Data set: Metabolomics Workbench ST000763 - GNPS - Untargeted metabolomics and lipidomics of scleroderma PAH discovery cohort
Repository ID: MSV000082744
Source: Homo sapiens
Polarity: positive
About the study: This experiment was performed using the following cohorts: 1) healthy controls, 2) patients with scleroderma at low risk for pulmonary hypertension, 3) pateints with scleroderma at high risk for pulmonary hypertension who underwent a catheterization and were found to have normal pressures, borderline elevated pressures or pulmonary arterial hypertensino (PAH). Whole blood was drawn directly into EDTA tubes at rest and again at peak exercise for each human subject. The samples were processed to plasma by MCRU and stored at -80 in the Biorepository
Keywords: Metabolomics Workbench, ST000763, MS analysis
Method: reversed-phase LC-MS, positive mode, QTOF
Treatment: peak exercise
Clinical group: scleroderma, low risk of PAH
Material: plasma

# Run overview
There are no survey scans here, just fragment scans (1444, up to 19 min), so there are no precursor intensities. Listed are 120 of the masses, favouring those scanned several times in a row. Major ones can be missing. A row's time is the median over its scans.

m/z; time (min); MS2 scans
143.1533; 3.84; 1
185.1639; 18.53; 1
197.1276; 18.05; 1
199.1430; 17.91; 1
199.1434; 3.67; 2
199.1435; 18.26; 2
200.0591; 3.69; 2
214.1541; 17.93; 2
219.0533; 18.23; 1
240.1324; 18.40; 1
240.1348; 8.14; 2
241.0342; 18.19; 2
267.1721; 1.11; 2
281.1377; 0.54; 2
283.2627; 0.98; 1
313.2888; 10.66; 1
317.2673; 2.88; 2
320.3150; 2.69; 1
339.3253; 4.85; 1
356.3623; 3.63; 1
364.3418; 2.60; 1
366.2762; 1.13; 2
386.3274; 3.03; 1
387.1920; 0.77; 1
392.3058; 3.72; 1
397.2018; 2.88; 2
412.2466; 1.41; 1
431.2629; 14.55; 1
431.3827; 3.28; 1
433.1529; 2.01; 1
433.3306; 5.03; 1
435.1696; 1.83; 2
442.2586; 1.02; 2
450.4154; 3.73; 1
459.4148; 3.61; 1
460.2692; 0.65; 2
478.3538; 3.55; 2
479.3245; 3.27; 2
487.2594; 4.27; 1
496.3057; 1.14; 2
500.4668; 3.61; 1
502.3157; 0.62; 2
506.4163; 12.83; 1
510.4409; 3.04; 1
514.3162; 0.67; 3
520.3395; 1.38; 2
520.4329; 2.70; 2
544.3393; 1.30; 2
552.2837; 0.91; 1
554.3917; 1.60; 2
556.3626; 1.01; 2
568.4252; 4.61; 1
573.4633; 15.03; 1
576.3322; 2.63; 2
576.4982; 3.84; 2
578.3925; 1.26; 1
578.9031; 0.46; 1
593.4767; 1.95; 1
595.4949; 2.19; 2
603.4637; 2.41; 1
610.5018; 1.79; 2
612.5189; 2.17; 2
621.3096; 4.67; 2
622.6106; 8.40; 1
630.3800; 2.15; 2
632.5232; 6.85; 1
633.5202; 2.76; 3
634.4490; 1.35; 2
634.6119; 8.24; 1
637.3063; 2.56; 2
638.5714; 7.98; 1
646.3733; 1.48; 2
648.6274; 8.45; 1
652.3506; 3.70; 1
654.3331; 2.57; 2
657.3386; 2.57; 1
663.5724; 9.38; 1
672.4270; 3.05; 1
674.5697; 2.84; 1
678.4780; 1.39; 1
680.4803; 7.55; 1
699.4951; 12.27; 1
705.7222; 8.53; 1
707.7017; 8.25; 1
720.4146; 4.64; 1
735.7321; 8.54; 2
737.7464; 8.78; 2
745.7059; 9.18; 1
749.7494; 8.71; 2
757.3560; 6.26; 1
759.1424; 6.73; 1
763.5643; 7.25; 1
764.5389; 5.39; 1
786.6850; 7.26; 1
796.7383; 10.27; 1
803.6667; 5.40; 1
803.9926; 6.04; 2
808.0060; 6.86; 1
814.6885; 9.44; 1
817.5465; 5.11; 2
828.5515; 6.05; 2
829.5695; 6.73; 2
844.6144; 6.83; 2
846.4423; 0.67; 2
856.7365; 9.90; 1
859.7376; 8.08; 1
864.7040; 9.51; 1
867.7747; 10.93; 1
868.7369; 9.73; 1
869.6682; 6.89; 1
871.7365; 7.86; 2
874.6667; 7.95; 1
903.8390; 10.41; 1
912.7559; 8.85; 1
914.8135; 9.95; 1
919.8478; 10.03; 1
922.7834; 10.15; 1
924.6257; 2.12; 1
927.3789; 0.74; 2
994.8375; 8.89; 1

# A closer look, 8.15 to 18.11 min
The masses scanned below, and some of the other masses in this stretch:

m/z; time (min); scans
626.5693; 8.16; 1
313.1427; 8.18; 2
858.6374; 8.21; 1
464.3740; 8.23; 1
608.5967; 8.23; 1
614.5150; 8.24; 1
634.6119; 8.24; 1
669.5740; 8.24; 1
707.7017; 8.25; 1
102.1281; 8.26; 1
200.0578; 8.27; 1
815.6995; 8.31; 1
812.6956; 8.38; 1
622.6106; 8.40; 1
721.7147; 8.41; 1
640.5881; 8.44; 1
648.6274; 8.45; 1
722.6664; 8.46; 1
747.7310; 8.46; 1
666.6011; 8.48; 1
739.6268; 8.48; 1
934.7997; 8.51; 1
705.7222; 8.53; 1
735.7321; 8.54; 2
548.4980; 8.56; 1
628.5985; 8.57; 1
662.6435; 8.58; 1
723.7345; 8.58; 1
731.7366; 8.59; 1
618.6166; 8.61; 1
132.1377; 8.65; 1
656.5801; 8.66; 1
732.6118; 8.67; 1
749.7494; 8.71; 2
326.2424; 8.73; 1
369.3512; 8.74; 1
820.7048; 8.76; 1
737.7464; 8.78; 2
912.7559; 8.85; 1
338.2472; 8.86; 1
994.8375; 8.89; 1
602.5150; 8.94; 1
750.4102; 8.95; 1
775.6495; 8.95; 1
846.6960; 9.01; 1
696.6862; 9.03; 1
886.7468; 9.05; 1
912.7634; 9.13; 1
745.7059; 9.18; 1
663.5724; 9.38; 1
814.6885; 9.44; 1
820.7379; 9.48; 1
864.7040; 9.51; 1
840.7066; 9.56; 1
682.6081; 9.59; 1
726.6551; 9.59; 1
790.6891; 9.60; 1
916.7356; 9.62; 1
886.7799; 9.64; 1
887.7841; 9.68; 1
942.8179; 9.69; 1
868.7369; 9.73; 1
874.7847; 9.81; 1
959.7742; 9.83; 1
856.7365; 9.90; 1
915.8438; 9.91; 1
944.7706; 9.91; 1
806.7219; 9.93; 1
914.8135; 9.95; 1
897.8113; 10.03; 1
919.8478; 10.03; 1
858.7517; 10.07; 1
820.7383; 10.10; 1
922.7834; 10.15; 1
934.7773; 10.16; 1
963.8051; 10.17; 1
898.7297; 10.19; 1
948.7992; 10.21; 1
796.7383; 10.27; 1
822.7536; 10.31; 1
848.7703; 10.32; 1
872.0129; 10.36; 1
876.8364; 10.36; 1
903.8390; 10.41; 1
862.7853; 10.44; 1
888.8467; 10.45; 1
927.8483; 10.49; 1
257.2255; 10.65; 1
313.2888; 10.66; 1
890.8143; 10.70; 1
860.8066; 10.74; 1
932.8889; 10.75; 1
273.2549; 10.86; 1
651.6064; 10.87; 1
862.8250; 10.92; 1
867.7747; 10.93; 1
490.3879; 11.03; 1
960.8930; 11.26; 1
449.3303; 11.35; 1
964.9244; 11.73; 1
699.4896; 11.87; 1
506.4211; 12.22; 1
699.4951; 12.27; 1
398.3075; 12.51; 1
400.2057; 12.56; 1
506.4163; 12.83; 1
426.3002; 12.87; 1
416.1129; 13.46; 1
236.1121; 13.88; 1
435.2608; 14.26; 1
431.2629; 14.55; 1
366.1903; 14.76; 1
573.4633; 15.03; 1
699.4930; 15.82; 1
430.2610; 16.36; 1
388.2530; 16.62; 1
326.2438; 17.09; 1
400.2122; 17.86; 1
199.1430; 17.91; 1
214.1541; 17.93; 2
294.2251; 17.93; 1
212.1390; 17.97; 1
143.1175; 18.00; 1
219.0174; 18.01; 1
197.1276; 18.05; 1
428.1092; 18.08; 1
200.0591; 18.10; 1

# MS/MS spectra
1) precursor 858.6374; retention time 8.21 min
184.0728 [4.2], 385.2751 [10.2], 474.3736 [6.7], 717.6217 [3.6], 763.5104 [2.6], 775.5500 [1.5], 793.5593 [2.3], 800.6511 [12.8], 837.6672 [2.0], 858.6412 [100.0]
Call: Best ion formula, uncertain: C51H89NO7P+.

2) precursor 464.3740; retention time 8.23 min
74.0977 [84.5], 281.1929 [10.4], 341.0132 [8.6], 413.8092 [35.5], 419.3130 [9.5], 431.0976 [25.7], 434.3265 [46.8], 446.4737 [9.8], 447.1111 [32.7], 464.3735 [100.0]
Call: Best ion formula, uncertain: C28H50NO4+. This scan alone may not settle the call.

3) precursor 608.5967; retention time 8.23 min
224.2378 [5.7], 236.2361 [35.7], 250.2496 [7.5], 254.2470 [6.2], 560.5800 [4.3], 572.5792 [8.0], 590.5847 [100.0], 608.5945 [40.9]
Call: Tentatively the lipid Cer 39:1;O2 (C39H77NO3, [M+H]+).

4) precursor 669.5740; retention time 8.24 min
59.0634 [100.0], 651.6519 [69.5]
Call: Best ion formula, uncertain: C39H77N2O6+. Another ion of the same compound would help confirm this.

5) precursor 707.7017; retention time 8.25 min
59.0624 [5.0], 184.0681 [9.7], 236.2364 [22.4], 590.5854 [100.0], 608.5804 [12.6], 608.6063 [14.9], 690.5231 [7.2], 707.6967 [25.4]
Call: Candidate ion formulas, none certain: C45H91N2O3+ 0.28.

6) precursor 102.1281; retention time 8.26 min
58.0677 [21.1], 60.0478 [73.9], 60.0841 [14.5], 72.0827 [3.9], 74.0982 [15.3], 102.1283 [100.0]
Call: Best ion formula, uncertain: C6H16N+. Much of the strong signal is not assigned to this ion.

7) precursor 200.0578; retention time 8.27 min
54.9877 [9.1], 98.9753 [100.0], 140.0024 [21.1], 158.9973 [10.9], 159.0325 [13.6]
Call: Probably not a sample metabolite as such: calcium adduct ion, CaC7H14NO3+.

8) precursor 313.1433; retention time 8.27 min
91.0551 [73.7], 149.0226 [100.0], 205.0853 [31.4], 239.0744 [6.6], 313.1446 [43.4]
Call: Likely Benzyl butyl phthalate, CCCCOC(=O)c1ccccc1C(=O)OCc1ccccc1 or a close isomer (C19H20O4, [M+H]+). Class: Benzene and substituted derivatives.
Structure candidates for C19H20O4 [M+H]+, most likely first:
  45% Benzyl butyl phthalate, CCCCOC(=O)c1ccccc1C(=O)OCc1ccccc1
  55% something else

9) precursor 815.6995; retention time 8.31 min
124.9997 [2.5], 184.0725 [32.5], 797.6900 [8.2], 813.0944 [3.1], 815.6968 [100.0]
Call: SM 42:1;O2, C47H95N2O6P, [M+H]+; sphingomyelin by its class-specific fragments.

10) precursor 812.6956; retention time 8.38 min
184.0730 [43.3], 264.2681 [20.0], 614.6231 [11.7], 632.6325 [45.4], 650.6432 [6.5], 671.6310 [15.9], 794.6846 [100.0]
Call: Mass differences fit H2O to 794.6846, C6H12O6 to 632.6325.

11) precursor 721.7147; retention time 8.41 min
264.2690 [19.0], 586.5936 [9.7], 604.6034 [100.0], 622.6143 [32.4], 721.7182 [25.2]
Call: Candidate ion formulas, none certain: C46H93N2O3+ 0.23.

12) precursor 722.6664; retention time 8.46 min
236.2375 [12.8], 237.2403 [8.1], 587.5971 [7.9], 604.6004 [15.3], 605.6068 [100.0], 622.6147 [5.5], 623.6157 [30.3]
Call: Fragment formulas: 623.6157 C44H79O+, 622.6147 C40H80NO3+, 604.6004 C40H78NO2+, 236.2375 C16H30N+. Best ion formula, uncertain: C45H88NO5+.

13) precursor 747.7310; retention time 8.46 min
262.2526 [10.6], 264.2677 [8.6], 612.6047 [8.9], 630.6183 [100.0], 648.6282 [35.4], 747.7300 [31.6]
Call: Tentatively the lipid Cer 48:3;O2 (C48H91NO3, [M+NH4]+).

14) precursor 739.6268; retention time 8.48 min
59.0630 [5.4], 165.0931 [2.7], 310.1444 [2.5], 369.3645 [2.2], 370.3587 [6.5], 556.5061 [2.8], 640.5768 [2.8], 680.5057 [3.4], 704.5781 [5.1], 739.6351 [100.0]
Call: Not annotated.

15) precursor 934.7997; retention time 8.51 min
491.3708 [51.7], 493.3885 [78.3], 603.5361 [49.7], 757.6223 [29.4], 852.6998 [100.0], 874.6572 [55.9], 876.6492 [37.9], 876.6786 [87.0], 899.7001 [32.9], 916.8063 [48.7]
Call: Unassigned.

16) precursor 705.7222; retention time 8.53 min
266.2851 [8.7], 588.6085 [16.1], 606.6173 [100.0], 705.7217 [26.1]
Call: Candidate ion formulas, none certain: C46H93N2O2+ 0.88. If right, neutral C46H92N2O2, [M+H]+. Assuming C46H93N2O2+: peaks explained: 606.6173 C40H80NO2+, 588.6085 C40H78NO+, 266.2851 C18H36N+.

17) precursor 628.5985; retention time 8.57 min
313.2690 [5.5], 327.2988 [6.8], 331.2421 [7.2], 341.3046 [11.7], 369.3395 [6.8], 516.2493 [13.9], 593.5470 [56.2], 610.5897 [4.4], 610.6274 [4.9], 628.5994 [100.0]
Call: The ion is C40H79NNaO2+. Another ion of the same compound would help confirm this.

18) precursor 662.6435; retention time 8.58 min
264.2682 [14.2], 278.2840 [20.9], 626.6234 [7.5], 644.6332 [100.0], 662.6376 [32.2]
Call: Tentatively the lipid Cer 43:2;O2 (C43H83NO3, [M+H]+).

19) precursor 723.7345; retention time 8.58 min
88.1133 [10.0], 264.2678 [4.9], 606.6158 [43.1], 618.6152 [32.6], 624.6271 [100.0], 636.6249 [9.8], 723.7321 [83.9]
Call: Candidate ion formulas, none certain: C46H95N2O3+ 0.27.

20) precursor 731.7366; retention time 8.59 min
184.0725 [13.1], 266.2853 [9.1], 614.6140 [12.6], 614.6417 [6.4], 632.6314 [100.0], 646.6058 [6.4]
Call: Candidate ion formulas, none certain: C48H95N2O2+ 0.59.

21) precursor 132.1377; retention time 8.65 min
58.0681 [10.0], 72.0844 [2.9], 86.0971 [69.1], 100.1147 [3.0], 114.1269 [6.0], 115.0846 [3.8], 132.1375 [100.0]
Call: C7H18NO+; most likely C7H17NO as [M+H]+. No structure assigned. Class: Organonitrogen compounds.

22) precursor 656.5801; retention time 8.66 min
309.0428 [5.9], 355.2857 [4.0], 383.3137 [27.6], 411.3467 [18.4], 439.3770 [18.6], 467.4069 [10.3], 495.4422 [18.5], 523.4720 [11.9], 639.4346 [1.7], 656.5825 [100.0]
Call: Assigned product ions: 523.4720 C33H63O4+, 495.4422 C31H59O4+, 467.4069 C29H55O4+, 439.3770 C27H51O4+, 411.3467 C25H47O4+, 383.3137 C23H43O4+. The ion is C39H78NO6+. Class: Glycerolipids.

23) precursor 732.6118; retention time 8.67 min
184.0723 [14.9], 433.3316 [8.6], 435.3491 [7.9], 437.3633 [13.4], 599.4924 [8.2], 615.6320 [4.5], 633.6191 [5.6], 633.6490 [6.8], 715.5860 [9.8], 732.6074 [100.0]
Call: Mass differences fit NH3 to 715.5860.

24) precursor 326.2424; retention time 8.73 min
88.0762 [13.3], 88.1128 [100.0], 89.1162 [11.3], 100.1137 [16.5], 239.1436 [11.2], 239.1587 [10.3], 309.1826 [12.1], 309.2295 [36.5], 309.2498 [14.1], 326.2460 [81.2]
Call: Low-mass fragments fit 88.1128 C5H14N+, 88.0762 C4H10NO+.

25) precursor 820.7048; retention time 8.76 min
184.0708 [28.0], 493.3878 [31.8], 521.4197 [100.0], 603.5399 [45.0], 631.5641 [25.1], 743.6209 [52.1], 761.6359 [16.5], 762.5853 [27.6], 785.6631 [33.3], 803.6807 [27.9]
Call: Mass differences fit NH3 to 803.6807, C3H9N to 761.6359.

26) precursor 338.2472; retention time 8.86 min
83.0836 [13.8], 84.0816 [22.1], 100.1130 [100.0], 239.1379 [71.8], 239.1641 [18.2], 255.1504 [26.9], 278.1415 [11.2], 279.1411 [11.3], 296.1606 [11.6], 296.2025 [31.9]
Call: Low-mass fragments fit 100.1130 C6H14N+, 84.0816 C5H10N+. Often a marker: 84.0816 (lysine or pipecolate immonium); isomers are possible.

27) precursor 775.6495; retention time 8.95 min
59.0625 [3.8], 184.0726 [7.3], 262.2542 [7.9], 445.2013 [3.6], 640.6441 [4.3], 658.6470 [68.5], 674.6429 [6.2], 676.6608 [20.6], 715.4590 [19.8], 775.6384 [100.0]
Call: Best ion formula, uncertain: C47H87N2O6+. Another ion of the same compound would help confirm this.

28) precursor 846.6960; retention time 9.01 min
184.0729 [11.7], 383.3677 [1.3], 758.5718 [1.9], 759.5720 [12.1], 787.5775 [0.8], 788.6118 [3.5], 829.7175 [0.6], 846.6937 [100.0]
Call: Level 3: PC 40:0 | C48H96NO8P | [M+H]+.

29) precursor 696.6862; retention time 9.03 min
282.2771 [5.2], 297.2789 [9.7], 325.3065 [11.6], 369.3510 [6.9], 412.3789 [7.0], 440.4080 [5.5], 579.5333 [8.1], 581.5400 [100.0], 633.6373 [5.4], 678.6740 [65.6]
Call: Assigned ions: 678.6740 C44H88NO3+, 440.4080 C27H54NO3+, 412.3789 C25H50NO3+, 369.3510 C27H45+, 297.2789 C19H37O2+. The ion is C44H90NO4+.

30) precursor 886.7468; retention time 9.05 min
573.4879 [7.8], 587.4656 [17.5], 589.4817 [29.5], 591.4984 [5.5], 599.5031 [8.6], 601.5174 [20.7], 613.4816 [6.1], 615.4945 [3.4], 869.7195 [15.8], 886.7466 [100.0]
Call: Fragments: 601.5174 C39H69O4+, 589.4817 C37H65O5+, 587.4656 C37H63O5+. Best ion formula, uncertain: C55H100NO7+.

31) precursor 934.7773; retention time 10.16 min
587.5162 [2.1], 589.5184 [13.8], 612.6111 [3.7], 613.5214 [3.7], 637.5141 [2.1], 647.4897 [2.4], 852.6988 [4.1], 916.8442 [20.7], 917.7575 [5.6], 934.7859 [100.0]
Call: Assigned ions: 917.7575 C60H101O6+, 613.5214 C40H69O4+, 612.6111 C42H78NO+, 589.5184 C38H69O4+, 587.5162 C42H67O+. The ion is C60H104NO6+. Class: Glycerolipids.

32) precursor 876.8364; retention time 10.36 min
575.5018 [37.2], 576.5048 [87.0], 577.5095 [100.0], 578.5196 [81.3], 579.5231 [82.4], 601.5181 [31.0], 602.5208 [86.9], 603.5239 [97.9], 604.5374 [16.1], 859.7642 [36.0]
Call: Best ion formula, uncertain: C56H110NO5+. Another ion of the same compound would help confirm this.

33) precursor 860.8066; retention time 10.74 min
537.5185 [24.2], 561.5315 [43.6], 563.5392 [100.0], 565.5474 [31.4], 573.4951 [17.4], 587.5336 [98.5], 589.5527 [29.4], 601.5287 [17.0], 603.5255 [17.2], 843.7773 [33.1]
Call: The ion is C55H106NO5+. This scan alone may not settle the call.

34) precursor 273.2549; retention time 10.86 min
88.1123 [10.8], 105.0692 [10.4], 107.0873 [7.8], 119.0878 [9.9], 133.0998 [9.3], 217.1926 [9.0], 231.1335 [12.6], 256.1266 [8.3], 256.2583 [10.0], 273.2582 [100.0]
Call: Mass differences fit C4H8 to 217.1926. Low-mass fragments fit 88.1123 C5H14N+.

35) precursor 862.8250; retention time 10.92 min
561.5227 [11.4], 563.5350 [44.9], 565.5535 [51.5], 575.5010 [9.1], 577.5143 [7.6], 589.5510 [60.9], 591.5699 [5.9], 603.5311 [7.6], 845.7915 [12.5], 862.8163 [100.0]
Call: Best ion formula, uncertain: C55H108NO5+. This scan alone may not settle the call.

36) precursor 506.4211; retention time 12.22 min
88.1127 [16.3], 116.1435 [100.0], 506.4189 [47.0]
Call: Candidate ion formulas, none certain: C31H56NO4+ 0.53. If right, neutral C31H55NO4, [M+H]+. Low-mass fragments fit 116.1435 C7H18N+, 88.1127 C5H14N+.

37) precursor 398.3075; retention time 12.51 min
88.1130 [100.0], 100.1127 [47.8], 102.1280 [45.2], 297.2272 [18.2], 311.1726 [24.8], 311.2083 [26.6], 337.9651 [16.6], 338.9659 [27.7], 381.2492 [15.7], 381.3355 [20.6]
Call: Candidate ion formulas, none certain: C23H44NO2S+ 0.08. Low-mass fragments fit 102.1280 C6H16N+, 100.1127 C6H14N+, 88.1130 C5H14N+.

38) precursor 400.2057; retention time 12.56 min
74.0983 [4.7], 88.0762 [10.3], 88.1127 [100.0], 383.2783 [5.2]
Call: Low-mass fragments fit 88.1127 C5H14N+, 88.0762 C4H10NO+.

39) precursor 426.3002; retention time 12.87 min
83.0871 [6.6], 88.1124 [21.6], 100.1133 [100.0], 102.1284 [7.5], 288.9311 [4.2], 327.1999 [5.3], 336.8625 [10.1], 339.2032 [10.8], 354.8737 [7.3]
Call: Low-mass fragments fit 102.1284 C6H16N+, 88.1124 C5H14N+.

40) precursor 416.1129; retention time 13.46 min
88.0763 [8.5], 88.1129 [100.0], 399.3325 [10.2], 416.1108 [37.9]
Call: Candidate ion formulas, none certain: C24H18NO6+ 0.25. Low-mass fragments fit 88.1129 C5H14N+, 88.0763 C4H10NO+.

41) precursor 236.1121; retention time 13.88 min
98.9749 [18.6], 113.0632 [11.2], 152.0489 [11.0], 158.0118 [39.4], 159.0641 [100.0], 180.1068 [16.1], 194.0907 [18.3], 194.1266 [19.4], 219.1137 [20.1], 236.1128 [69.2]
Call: Best ion formula, uncertain: C9H18NO6+. The call may need more than this one scan.

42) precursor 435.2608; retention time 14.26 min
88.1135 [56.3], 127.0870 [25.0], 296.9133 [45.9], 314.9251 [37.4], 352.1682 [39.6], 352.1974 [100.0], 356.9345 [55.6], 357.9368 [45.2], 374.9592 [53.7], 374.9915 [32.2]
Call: Low-mass fragments fit 127.0870 C6H11N2O+.

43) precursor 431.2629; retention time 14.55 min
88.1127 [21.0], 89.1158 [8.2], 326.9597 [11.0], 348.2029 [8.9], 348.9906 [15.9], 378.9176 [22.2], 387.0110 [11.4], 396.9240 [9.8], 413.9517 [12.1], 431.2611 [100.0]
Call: Low-mass fragments fit 88.1127 C5H14N+.

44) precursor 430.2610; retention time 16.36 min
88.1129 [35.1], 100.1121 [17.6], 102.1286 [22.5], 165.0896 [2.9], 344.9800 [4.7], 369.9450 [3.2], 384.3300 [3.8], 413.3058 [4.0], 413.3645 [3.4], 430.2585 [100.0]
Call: Candidate ion formulas, none certain: C22H40NO5S+ 0.27. Low-mass fragments fit 102.1286 C6H16N+, 100.1121 C6H14N+, 88.1129 C5H14N+.

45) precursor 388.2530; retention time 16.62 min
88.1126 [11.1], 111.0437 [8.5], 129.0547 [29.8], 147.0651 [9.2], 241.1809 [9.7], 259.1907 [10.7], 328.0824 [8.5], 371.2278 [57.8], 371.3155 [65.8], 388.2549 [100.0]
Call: Fragments: 371.2278 C16H35O9+, 129.0547 C6H9O3+. Best ion formula, uncertain: C16H38NO9+.

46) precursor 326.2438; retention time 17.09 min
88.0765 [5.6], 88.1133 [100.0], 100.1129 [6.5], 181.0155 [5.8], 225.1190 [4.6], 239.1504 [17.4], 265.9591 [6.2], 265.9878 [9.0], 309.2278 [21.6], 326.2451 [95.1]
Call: Low-mass fragments fit 100.1129 C6H14N+, 88.0765 C4H10NO+.

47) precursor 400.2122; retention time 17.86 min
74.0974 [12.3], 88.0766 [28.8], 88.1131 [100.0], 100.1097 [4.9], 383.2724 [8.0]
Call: Candidate ion formulas, none certain: C23H30NO5+ 0.68. If right, neutral C23H29NO5, [M+H]+. Assuming C23H30NO5+: assigned product ions: 88.1131 C5H14N+, 88.0766 C4H10NO+, 74.0974 C4H12N+.

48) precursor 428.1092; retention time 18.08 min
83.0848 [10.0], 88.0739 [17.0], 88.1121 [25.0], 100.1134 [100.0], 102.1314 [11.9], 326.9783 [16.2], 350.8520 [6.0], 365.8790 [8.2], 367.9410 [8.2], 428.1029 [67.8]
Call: Low-mass fragments fit 88.1121 C5H14N+, 83.0848 C6H11+.

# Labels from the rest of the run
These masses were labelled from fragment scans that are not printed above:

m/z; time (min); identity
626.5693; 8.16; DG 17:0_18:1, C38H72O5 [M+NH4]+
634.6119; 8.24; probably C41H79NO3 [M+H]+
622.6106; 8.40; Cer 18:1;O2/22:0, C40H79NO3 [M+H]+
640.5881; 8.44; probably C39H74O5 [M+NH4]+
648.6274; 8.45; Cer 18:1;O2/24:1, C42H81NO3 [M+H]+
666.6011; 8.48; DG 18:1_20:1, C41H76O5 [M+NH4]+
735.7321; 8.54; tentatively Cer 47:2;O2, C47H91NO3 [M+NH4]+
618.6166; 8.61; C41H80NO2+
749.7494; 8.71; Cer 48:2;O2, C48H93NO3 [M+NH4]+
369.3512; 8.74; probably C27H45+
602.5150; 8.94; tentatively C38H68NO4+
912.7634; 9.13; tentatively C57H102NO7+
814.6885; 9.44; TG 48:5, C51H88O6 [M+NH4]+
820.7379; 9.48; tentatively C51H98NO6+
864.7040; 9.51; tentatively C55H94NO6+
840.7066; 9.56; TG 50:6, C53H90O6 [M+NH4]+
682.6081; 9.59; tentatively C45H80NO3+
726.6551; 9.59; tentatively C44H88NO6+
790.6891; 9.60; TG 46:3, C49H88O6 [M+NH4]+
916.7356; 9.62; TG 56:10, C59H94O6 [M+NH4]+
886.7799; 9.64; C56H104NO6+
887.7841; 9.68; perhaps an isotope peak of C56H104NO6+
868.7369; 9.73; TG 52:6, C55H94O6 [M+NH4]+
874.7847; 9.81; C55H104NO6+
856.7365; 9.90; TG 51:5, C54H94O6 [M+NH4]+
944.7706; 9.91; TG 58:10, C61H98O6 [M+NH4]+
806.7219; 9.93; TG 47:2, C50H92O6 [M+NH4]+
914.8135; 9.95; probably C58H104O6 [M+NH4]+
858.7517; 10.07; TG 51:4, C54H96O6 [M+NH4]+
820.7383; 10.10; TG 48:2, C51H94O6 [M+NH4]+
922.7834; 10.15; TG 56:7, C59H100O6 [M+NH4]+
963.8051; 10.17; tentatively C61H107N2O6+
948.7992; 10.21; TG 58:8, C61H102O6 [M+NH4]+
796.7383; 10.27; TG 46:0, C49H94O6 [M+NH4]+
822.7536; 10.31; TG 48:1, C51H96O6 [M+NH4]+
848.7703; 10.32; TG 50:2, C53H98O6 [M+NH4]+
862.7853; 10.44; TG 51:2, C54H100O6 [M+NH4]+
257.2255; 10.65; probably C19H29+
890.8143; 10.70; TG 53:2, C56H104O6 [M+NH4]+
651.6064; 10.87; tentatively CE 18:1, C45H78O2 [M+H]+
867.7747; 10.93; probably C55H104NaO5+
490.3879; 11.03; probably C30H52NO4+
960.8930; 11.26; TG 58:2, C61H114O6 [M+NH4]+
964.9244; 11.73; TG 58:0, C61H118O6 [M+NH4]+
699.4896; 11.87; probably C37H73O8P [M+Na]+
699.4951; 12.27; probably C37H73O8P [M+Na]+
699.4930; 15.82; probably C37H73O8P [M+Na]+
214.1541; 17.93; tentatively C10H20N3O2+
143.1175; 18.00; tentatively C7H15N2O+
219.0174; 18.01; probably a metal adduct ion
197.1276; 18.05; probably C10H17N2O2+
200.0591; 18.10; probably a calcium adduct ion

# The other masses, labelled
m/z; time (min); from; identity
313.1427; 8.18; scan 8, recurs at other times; likely Benzyl butyl phthalate or an isomer, C19H20O4 [M+H]+, usually a lab contaminant (perhaps background, or a peak's tail)
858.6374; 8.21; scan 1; tentatively C51H89NO7P+
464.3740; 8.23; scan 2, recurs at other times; tentatively C28H50NO4+ (perhaps background, or a peak's tail)
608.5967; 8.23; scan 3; tentatively Cer 39:1;O2, C39H77NO3 [M+H]+
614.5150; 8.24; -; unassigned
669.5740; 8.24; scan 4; tentatively C39H77N2O6+
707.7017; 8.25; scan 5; unassigned
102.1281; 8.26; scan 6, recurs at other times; tentatively C6H16N+ (the spectrum may be mixed) (perhaps background, or a peak's tail)
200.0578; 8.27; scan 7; probably a calcium adduct ion
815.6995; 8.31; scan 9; SM 42:1;O2, C47H95N2O6P [M+H]+
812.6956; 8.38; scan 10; unassigned
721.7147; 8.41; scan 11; unassigned
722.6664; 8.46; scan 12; tentatively C45H88NO5+
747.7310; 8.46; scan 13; tentatively Cer 48:3;O2, C48H91NO3 [M+NH4]+
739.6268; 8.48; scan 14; unassigned
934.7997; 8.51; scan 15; unassigned
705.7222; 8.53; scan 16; unassigned
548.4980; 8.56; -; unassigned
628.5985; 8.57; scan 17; probably C40H79NNaO2+
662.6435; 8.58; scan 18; tentatively Cer 43:2;O2, C43H83NO3 [M+H]+
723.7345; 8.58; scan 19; unassigned
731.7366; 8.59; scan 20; unassigned
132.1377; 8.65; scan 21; probably C7H17NO [M+H]+
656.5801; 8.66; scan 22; C39H78NO6+
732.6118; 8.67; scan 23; unassigned
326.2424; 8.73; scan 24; unassigned
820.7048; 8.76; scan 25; unassigned
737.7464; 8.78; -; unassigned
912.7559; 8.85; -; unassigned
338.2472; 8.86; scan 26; unassigned
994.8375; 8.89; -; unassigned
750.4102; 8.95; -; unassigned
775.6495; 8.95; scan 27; tentatively C47H87N2O6+
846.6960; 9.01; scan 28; PC 40:0, C48H96NO8P [M+H]+
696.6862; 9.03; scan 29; probably C44H90NO4+
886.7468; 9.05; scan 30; tentatively C55H100NO7+
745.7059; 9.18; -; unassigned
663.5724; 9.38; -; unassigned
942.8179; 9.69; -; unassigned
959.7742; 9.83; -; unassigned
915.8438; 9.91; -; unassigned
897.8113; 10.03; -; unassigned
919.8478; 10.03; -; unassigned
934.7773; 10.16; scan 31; C60H104NO6+
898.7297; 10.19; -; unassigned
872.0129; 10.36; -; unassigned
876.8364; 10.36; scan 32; tentatively C56H110NO5+
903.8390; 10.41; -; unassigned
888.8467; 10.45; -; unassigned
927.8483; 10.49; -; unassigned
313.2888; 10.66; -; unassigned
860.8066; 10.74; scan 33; probably C55H106NO5+
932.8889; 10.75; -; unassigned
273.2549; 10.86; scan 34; unassigned
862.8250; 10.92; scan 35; tentatively C55H108NO5+
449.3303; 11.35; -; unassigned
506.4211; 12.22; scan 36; unassigned
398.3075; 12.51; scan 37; unassigned
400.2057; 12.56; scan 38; unassigned
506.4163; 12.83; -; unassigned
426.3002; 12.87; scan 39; unassigned
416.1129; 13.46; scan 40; unassigned
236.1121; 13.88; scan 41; tentatively C9H18NO6+
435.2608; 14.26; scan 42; unassigned
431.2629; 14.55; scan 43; unassigned
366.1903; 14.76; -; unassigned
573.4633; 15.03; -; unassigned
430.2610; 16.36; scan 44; unassigned
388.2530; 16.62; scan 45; tentatively C16H38NO9+
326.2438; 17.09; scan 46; unassigned
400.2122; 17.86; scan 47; unassigned
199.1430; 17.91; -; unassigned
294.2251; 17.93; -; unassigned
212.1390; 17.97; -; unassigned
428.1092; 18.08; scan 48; unassigned